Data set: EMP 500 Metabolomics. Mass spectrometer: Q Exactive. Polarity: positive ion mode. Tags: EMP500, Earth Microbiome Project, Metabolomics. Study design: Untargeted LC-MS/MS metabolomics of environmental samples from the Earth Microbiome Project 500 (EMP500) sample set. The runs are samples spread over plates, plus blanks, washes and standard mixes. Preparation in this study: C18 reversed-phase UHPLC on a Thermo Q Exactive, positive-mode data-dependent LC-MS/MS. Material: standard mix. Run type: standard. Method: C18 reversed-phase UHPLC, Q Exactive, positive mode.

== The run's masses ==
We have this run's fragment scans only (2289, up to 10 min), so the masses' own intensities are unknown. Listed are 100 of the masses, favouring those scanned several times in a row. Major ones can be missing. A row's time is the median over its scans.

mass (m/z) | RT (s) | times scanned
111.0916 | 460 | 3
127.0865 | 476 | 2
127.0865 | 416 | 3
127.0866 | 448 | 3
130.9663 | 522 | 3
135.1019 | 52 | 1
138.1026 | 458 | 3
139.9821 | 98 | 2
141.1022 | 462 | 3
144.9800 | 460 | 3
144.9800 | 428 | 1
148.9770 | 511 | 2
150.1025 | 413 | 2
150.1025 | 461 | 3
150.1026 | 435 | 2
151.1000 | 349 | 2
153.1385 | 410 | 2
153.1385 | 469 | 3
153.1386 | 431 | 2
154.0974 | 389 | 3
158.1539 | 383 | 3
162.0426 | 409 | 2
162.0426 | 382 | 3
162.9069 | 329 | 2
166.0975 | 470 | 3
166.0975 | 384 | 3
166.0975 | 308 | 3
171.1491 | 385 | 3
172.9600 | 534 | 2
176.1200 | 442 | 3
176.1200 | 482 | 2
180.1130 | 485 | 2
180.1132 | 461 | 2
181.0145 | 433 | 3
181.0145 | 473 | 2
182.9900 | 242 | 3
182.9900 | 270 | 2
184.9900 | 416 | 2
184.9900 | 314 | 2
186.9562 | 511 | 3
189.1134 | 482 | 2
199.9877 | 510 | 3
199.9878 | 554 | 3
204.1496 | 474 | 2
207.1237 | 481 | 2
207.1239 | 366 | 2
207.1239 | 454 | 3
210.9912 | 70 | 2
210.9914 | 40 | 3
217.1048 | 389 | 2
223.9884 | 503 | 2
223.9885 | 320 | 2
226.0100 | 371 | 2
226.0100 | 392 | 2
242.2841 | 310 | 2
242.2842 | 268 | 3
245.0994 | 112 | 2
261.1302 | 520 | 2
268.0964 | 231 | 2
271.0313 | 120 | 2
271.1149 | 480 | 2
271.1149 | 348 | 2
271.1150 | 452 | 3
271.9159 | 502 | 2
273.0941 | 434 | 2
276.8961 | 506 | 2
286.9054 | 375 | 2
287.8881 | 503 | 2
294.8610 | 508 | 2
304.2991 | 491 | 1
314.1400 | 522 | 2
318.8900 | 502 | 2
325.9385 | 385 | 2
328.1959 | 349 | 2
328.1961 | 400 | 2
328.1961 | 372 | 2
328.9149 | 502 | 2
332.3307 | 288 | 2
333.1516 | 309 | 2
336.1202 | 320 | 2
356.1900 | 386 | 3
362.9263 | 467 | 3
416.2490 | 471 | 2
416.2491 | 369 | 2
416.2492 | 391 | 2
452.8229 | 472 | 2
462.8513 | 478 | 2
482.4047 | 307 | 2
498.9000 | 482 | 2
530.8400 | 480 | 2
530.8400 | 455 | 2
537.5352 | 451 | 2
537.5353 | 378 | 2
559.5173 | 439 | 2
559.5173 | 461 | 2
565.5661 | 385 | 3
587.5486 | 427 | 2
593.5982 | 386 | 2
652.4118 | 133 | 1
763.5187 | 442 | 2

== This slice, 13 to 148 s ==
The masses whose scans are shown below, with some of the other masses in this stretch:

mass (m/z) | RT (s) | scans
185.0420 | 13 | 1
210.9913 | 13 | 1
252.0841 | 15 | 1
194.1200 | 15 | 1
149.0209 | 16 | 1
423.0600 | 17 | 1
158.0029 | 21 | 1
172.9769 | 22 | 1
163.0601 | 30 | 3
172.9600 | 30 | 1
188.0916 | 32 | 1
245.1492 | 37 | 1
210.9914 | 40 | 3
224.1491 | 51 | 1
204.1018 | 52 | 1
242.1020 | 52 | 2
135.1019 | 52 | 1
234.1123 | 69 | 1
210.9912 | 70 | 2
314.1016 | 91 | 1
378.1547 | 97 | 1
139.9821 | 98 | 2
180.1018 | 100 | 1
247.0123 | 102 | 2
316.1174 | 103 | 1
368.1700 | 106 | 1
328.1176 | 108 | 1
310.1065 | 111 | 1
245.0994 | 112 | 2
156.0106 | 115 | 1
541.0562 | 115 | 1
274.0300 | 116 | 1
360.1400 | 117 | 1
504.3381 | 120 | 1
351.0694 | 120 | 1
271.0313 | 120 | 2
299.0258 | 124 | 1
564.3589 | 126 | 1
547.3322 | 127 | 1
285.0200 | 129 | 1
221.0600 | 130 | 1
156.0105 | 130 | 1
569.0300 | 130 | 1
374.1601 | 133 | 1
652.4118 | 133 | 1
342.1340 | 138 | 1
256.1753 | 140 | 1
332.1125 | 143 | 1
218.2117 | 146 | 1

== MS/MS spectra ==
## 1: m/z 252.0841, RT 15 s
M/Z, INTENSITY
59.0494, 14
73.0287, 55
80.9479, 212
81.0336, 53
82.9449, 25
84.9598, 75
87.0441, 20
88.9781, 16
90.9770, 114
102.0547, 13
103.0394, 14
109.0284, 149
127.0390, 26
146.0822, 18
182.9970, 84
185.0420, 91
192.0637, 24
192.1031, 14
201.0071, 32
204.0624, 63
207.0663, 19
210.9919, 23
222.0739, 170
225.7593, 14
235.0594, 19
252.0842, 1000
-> Composition C10H15NNaO5+; not identified further. Another ion of the same compound would help confirm this. Estimated probability 0.97.
Peak assignments:
59.0494: C3H7O+ loss of C7H8NNaO4
73.0287: C3H5O2+ loss of C7H10NNaO3
81.0336: C5H5O+ loss of C5H10NNaO4
87.0441: C4H7O2+ loss of C6H8NNaO3
102.0547: C4H8NO2+ loss of C6H7NaO3
103.0394: C4H7O3+ loss of C6H8NNaO2
109.0284: C6H5O2+ loss of C4H10NNaO3
127.0390: C6H7O3+ loss of C4H8NNaO2
185.0420: C6H10NaO5+ loss of C4H5N
192.0637: C8H11NNaO3+ loss of C2H4O2
204.0624: C9H11NNaO3+ loss of CH4O2
222.0739: C9H13NNaO4+ loss of CH2O
252.0842: precursor

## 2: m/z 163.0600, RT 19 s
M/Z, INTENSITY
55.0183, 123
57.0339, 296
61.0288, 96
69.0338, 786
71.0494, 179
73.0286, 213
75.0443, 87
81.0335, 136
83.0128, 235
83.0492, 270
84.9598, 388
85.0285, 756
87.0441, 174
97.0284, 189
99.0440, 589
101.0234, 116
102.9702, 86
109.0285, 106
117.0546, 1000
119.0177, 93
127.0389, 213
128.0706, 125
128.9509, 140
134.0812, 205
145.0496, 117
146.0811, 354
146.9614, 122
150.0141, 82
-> Composition C6H11O5+; not identified further. Estimated probability 1.00.
Peak assignments:
55.0183: C3H3O+ loss of C3H8O4
57.0339: C3H5O+ loss of C3H6O4
61.0288: C2H5O2+ loss of C4H6O3
69.0338: C4H5O+ loss of C2H6O4
71.0494: C4H7O+ loss of C2H4O4
73.0286: C3H5O2+ loss of C3H6O3
75.0443: C3H7O2+ loss of C3H4O3
81.0335: C5H5O+
83.0128: C4H3O2+
83.0492: C5H7O+ loss of CH4O4
85.0285: C4H5O2+ loss of C2H6O3
87.0441: C4H7O2+ loss of C2H4O3
97.0284: C5H5O2+
99.0440: C5H7O2+ loss of CH2O2 + H2O
101.0234: C4H5O3+ loss of C2H6O2
109.0285: C6H5O2+ loss of 3 H2O
117.0546: C5H9O3+ loss of CH2O2
127.0389: C6H7O3+ loss of 2 H2O
145.0496: C6H9O4+ loss of H2O

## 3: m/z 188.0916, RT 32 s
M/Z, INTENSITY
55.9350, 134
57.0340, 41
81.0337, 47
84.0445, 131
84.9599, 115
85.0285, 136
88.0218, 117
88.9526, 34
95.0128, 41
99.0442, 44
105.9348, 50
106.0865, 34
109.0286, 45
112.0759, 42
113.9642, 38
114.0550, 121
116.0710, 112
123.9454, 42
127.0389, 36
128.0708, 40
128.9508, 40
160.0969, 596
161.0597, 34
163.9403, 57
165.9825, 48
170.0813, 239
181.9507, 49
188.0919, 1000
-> C8H14NO4+; most likely C8H13NO4 as [M+H]+. No structure assigned. Estimated probability 0.73.
Peak assignments:
57.0340: C3H5O+ loss of C5H9NO3
81.0337: C5H5O+ loss of C3H9NO3
84.0445: C4H6NO+ loss of C4H8O3
85.0285: C4H5O2+ loss of C4H9NO2
95.0128: C5H3O2+
99.0442: C5H7O2+ loss of C3H7NO2
106.0865: C4H12NO2+ loss of C4H2O2
109.0286: C6H5O2+
112.0759: C6H10NO+ loss of C2H4O3
114.0550: C5H8NO2+ loss of C3H6O2
116.0710: C5H10NO2+ loss of C3H4O2
127.0389: C6H7O3+ loss of C2H7NO
128.0708: C6H10NO2+ loss of C2H4O2
160.0969: C7H14NO3+ loss of CO
170.0813: C8H12NO3+ loss of H2O
188.0919: precursor

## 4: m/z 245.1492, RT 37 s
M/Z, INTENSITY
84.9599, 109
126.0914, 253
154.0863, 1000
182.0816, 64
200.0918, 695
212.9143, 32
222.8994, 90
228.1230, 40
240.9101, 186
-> Composition C11H21N2O4+; not identified further. Estimated probability 0.99.
Peak assignments:
126.0914: C7H12NO+ loss of C4H9NO3
154.0863: C8H12NO2+ loss of C3H9NO2
182.0816: C9H12NO3+
200.0918: C9H14NO4+ loss of C2H7N

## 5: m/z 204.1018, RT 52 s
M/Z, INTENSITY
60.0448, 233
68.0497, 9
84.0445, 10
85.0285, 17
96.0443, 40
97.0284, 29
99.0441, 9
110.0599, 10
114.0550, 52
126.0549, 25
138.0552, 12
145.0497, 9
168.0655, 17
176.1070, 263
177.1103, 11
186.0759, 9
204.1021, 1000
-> Composition C12H14NO2+; not identified further. Estimated probability 0.99.
Peak assignments:
60.0448: C2H6NO+ loss of C10H8O
85.0285: C4H5O2+ loss of C8H9N
96.0443: C5H6NO+ loss of C7H8O
97.0284: C5H5O2+ loss of C7H9N
114.0550: C5H8NO2+ loss of C7H6
126.0549: C6H8NO2+ loss of C6H6
138.0552: C7H8NO2+ loss of C5H6
176.1070: C11H14NO+ loss of CO
204.1021: precursor

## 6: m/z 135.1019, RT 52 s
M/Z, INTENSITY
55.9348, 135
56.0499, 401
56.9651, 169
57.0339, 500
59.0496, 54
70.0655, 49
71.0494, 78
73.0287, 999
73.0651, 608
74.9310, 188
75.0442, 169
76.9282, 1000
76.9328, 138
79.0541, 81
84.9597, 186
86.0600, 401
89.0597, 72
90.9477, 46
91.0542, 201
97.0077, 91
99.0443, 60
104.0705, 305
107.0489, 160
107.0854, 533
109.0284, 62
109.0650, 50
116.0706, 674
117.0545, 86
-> Composition C6H15O3+; not identified further.

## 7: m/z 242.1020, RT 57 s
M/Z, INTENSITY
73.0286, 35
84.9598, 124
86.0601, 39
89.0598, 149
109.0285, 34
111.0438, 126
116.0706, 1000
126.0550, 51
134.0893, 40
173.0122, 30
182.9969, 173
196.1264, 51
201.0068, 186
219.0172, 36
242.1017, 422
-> Ion formula probably C11H16NO5+. Estimated probability 0.69.
Peak assignments:
89.0598: C4H9O2+ loss of C7H7NO3
111.0438: C6H7O2+ loss of C5H9NO3
116.0706: C5H10NO2+ loss of C6H6O3
126.0550: C6H8NO2+ loss of C5H8O3
242.1017: precursor

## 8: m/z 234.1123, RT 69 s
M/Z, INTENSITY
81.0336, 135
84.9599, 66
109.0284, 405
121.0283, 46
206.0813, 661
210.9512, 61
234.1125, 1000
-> Ion formula probably C13H16NO3+. Estimated probability 0.61.
Peak assignments:
81.0336: C5H5O+ loss of C8H11NO2
109.0284: C6H5O2+ loss of C7H11NO
121.0283: C7H5O2+ loss of C6H11NO
206.0813: C11H12NO3+ loss of C2H4
234.1125: precursor

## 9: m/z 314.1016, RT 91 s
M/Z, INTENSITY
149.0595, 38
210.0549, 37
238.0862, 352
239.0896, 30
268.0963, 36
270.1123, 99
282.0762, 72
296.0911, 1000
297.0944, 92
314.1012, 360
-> C17H16NO5+; most likely C17H15NO5 as [M+H]+. No structure assigned. Estimated probability 0.93.
Peak assignments:
238.0862: C15H12NO2+ loss of C2H4O3
270.1123: C16H16NO3+ loss of CO2
282.0762: C16H12NO4+ loss of CH4O
296.0911: C17H14NO4+ loss of H2O
314.1012: precursor

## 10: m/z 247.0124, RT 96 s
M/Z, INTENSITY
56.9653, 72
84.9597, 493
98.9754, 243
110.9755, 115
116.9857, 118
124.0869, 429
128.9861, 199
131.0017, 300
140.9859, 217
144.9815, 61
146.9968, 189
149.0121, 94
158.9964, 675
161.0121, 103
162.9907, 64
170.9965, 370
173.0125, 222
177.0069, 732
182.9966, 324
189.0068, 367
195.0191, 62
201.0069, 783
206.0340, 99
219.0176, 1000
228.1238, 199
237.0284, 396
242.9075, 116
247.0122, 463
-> Reads as metal adduct ion. Estimated probability 0.87.

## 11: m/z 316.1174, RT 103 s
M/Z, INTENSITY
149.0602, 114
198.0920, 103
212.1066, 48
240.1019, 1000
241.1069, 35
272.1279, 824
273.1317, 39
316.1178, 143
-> Ion formula probably C17H18NO5+. Estimated probability 0.52.
Peak assignments:
149.0602: C9H9O2+ loss of C8H9NO3
198.0920: C13H12NO+ loss of C4H6O4
212.1066: C14H14NO+ loss of C3H4O4
240.1019: C15H14NO2+ loss of C2H4O3
272.1279: C16H18NO3+ loss of CO2
316.1178: precursor

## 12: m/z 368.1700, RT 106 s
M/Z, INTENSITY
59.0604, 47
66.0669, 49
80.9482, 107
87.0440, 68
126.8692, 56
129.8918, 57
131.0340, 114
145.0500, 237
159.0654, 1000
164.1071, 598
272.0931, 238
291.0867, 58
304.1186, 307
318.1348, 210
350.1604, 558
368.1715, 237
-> C18H26NO7+; most likely C18H25NO7 as [M+H]+. No structure assigned. Estimated probability 0.85.
Peak assignments:
87.0440: C4H7O2+
131.0340: C5H7O4+
145.0500: C6H9O4+
159.0654: C7H11O4+
164.1071: C10H14NO+
272.0931: C15H14NO4+
291.0867: C15H15O6+
304.1186: C16H18NO5+
318.1348: C17H20NO5+
350.1604: C18H24NO6+ loss of H2O
368.1715: precursor

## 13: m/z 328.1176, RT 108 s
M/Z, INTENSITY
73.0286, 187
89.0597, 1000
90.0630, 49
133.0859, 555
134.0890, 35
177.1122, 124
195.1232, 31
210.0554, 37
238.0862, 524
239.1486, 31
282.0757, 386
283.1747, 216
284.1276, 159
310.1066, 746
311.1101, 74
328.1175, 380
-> C18H18NO5+; most likely C18H17NO5 as [M+H]+. No structure assigned. Estimated probability 0.77.
Peak assignments:
73.0286: C3H5O2+
238.0862: C15H12NO2+ loss of C3H6O3
282.0757: C16H12NO4+ loss of C2H6O
284.1276: C17H18NO3+ loss of CO2
310.1066: C18H16NO4+ loss of H2O
328.1175: precursor

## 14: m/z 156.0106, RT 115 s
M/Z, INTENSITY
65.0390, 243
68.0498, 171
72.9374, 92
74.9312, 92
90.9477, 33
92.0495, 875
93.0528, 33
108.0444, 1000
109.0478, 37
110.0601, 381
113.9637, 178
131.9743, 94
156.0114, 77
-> [M+H-H2O]+ of C6H7NO3S: Sulfanilic acid, Nc1ccc(S(=O)(=O)O)cc1. Estimated probability 0.97. Likely class: Benzene and substituted derivatives.
Peak assignments:
65.0390: C5H5+ loss of CHNO2S
68.0498: C4H6N+ loss of C2O2S
92.0495: C6H6N+ (piece *c1ccc(N)cc1)
108.0444: C6H6NO+ loss of OS
113.9637: C3NO2S+ loss of C3H6
156.0114: precursor
Structure candidates for C6H7NO3S [M+H-H2O]+, most likely first:
Sulfanilic acid, Nc1ccc(S(=O)(=O)O)cc1 (0.97)
not listed (0.03)

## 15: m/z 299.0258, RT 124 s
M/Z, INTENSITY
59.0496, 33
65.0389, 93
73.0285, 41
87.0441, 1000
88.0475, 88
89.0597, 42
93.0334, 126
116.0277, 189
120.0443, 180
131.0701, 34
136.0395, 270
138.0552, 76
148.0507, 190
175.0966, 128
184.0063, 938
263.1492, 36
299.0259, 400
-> C10H11N4O3S2+; most likely C10H10N4O3S2 as [M+H]+. No structure assigned. Estimated probability 0.95. Likely class: Benzene and substituted derivatives.
Peak assignments:
65.0389: C5H5+
73.0285: C3H5O2+
87.0441: C4H7O2+
93.0334: C6H5O+
116.0277: C3H6N3S+ loss of C7H5NO3S
120.0443: C7H6NO+ loss of C3H5N3O2S2
136.0395: C7H6NO2+ loss of C3H5N3OS2
138.0552: C7H8NO2+ loss of C3H3N3OS2
148.0507: C7H6N3O+ loss of C3H5NO2S2
184.0063: C7H6NO3S+ loss of C3H5N3S
299.0259: precursor
Structure candidates for C10H10N4O3S2 [M+H]+, most likely first:
Cc1nnc(NS(=O)(=O)c2ccc(NC=O)cc2)s1 (in silico) (0.16)
CN(c1nncs1)S(=O)(=O)c1ccc(NC=O)cc1 (in silico) (0.04)
not listed (0.80)

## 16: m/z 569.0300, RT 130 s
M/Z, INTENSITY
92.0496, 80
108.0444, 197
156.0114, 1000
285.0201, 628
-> Composition C20H19Cl2N8O4S2+; not identified further. Estimated probability 1.00. Likely class: Benzene and substituted derivatives.
Peak assignments:
92.0496: C6H6N+
108.0444: C6H6NO+

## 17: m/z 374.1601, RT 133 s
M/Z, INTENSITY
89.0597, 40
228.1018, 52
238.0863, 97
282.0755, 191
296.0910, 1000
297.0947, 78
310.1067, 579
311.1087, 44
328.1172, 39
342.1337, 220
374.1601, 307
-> C20H24NO6+; most likely C20H23NO6 as [M+H]+. No structure assigned. Estimated probability 0.95.
Peak assignments:
228.1018: C14H14NO2+ loss of C6H10O4
238.0863: C15H12NO2+ loss of C5H12O4
296.0910: C17H14NO4+
310.1067: C18H16NO4+
342.1337: C19H20NO5+ loss of CH4O
374.1601: precursor

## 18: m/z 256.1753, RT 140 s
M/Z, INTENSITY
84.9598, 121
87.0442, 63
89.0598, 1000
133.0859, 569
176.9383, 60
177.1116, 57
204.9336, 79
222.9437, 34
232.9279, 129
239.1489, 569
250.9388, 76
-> Likely pentaethylene glycol, OCCOCCOCCOCCOCCO (C10H22O6, [M+NH4]+). Estimated probability 0.89. Likely class: Organooxygen compounds.
Peak assignments:
87.0442: C4H7O2+
89.0598: C4H9O2+ (piece *CCOCCO)
177.1116: C8H17O4+ (piece *CCOCCOCCOCCO)
239.1489: C10H23O6+ loss of NH3
Structure candidates for C10H22O6 [M+NH4]+, most likely first:
pentaethylene glycol, OCCOCCOCCOCCOCCO (0.89)
not listed (0.11)

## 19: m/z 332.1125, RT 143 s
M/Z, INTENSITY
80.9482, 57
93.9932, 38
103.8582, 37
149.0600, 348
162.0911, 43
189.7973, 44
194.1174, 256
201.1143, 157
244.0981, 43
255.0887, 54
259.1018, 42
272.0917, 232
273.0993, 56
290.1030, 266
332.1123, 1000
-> Ion formula probably C17H18NO6+. Estimated probability 0.61.
Peak assignments:
93.9932: C4NO2+
149.0600: C9H9O2+ loss of C8H9NO4
162.0911: C10H12NO+ loss of C7H6O5
201.1143: C13H15NO+•
244.0981: C14H14NO3+ loss of C3H4O3
255.0887: C15H13NO3+•
272.0917: C15H14NO4+ loss of C2H4O2
273.0993: C15H15NO4+•
290.1030: C15H16NO5+ loss of C2H2O
332.1123: precursor

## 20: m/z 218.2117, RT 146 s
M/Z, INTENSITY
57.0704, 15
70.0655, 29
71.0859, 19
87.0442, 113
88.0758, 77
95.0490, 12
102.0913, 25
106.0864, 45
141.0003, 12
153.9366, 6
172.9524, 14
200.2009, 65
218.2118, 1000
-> Composition C12H28NO2+; not identified further. Estimated probability 1.00.
Peak assignments:
57.0704: C4H9+ loss of C8H19NO2
71.0859: C5H11+ loss of C7H17NO2
87.0442: C4H7O2+
200.2009: C12H26NO+ loss of H2O
218.2118: precursor

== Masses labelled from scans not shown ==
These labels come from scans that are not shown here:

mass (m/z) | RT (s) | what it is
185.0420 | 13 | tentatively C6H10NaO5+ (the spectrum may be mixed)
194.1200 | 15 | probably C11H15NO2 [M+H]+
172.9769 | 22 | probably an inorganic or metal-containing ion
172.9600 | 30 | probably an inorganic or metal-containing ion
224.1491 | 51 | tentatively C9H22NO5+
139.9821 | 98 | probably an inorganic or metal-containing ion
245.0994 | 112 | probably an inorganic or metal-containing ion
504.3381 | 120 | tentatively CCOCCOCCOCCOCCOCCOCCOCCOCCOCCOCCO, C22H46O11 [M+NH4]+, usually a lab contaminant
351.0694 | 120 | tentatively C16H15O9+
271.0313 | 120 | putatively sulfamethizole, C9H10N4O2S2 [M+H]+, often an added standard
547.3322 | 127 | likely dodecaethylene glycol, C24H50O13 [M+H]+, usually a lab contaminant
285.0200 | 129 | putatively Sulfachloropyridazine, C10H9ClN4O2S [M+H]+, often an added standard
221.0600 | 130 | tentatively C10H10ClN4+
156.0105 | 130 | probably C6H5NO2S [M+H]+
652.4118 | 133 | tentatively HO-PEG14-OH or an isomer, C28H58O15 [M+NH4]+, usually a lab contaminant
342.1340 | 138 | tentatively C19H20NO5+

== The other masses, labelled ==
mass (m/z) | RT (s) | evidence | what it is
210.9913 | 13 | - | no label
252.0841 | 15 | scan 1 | probably C10H15NNaO5+
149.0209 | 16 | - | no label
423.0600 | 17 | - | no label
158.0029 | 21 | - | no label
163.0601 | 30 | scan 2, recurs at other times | C6H11O5+ (perhaps background, or a peak's tail)
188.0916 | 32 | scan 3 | probably C8H13NO4 [M+H]+
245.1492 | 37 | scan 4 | C11H21N2O4+
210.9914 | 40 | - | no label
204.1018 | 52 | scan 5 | C12H14NO2+
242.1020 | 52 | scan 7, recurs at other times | tentatively C11H16NO5+ (perhaps background, or a peak's tail)
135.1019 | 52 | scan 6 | probably C6H15O3+
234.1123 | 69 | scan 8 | tentatively C13H16NO3+
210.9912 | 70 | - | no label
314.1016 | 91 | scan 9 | probably C17H15NO5 [M+H]+
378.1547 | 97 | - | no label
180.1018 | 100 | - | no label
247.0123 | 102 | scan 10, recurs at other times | probably a metal adduct ion (perhaps background, or a peak's tail)
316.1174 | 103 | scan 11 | tentatively C17H18NO5+
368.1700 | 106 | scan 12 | probably C18H25NO7 [M+H]+
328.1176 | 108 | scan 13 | probably C18H17NO5 [M+H]+
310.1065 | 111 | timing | probably [M+H-H2O]+ of the molecule that gives 328.1176 (C18H17NO5)
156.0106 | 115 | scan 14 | Sulfanilic acid, C6H7NO3S [M+H-H2O]+, usually a lab contaminant
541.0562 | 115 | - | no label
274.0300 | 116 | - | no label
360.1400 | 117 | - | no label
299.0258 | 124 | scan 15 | probably C10H10N4O3S2 [M+H]+
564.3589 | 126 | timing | probably [M+NH4]+ of the molecule that gives 547.3322 (likely dodecaethylene glycol), usually a lab contaminant
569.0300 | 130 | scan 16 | C20H19Cl2N8O4S2+
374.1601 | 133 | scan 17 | probably C20H23NO6 [M+H]+
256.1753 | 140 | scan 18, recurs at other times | likely pentaethylene glycol, C10H22O6 [M+NH4]+, usually a lab contaminant (perhaps background, or a peak's tail)
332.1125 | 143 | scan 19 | tentatively C17H18NO6+
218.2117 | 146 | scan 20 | C12H28NO2+

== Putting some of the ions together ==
- At 108 s, 2 masses probably come from one molecule, C18H17NO5: 328.1176 [M+H]+ and 310.1065 [M+H-H2O]+.
- At 127 s, 2 masses probably come from one molecule, likely dodecaethylene glycol (C24H50O13), usually a lab contaminant: 547.3322 [M+H]+ and 564.3589 [M+NH4]+.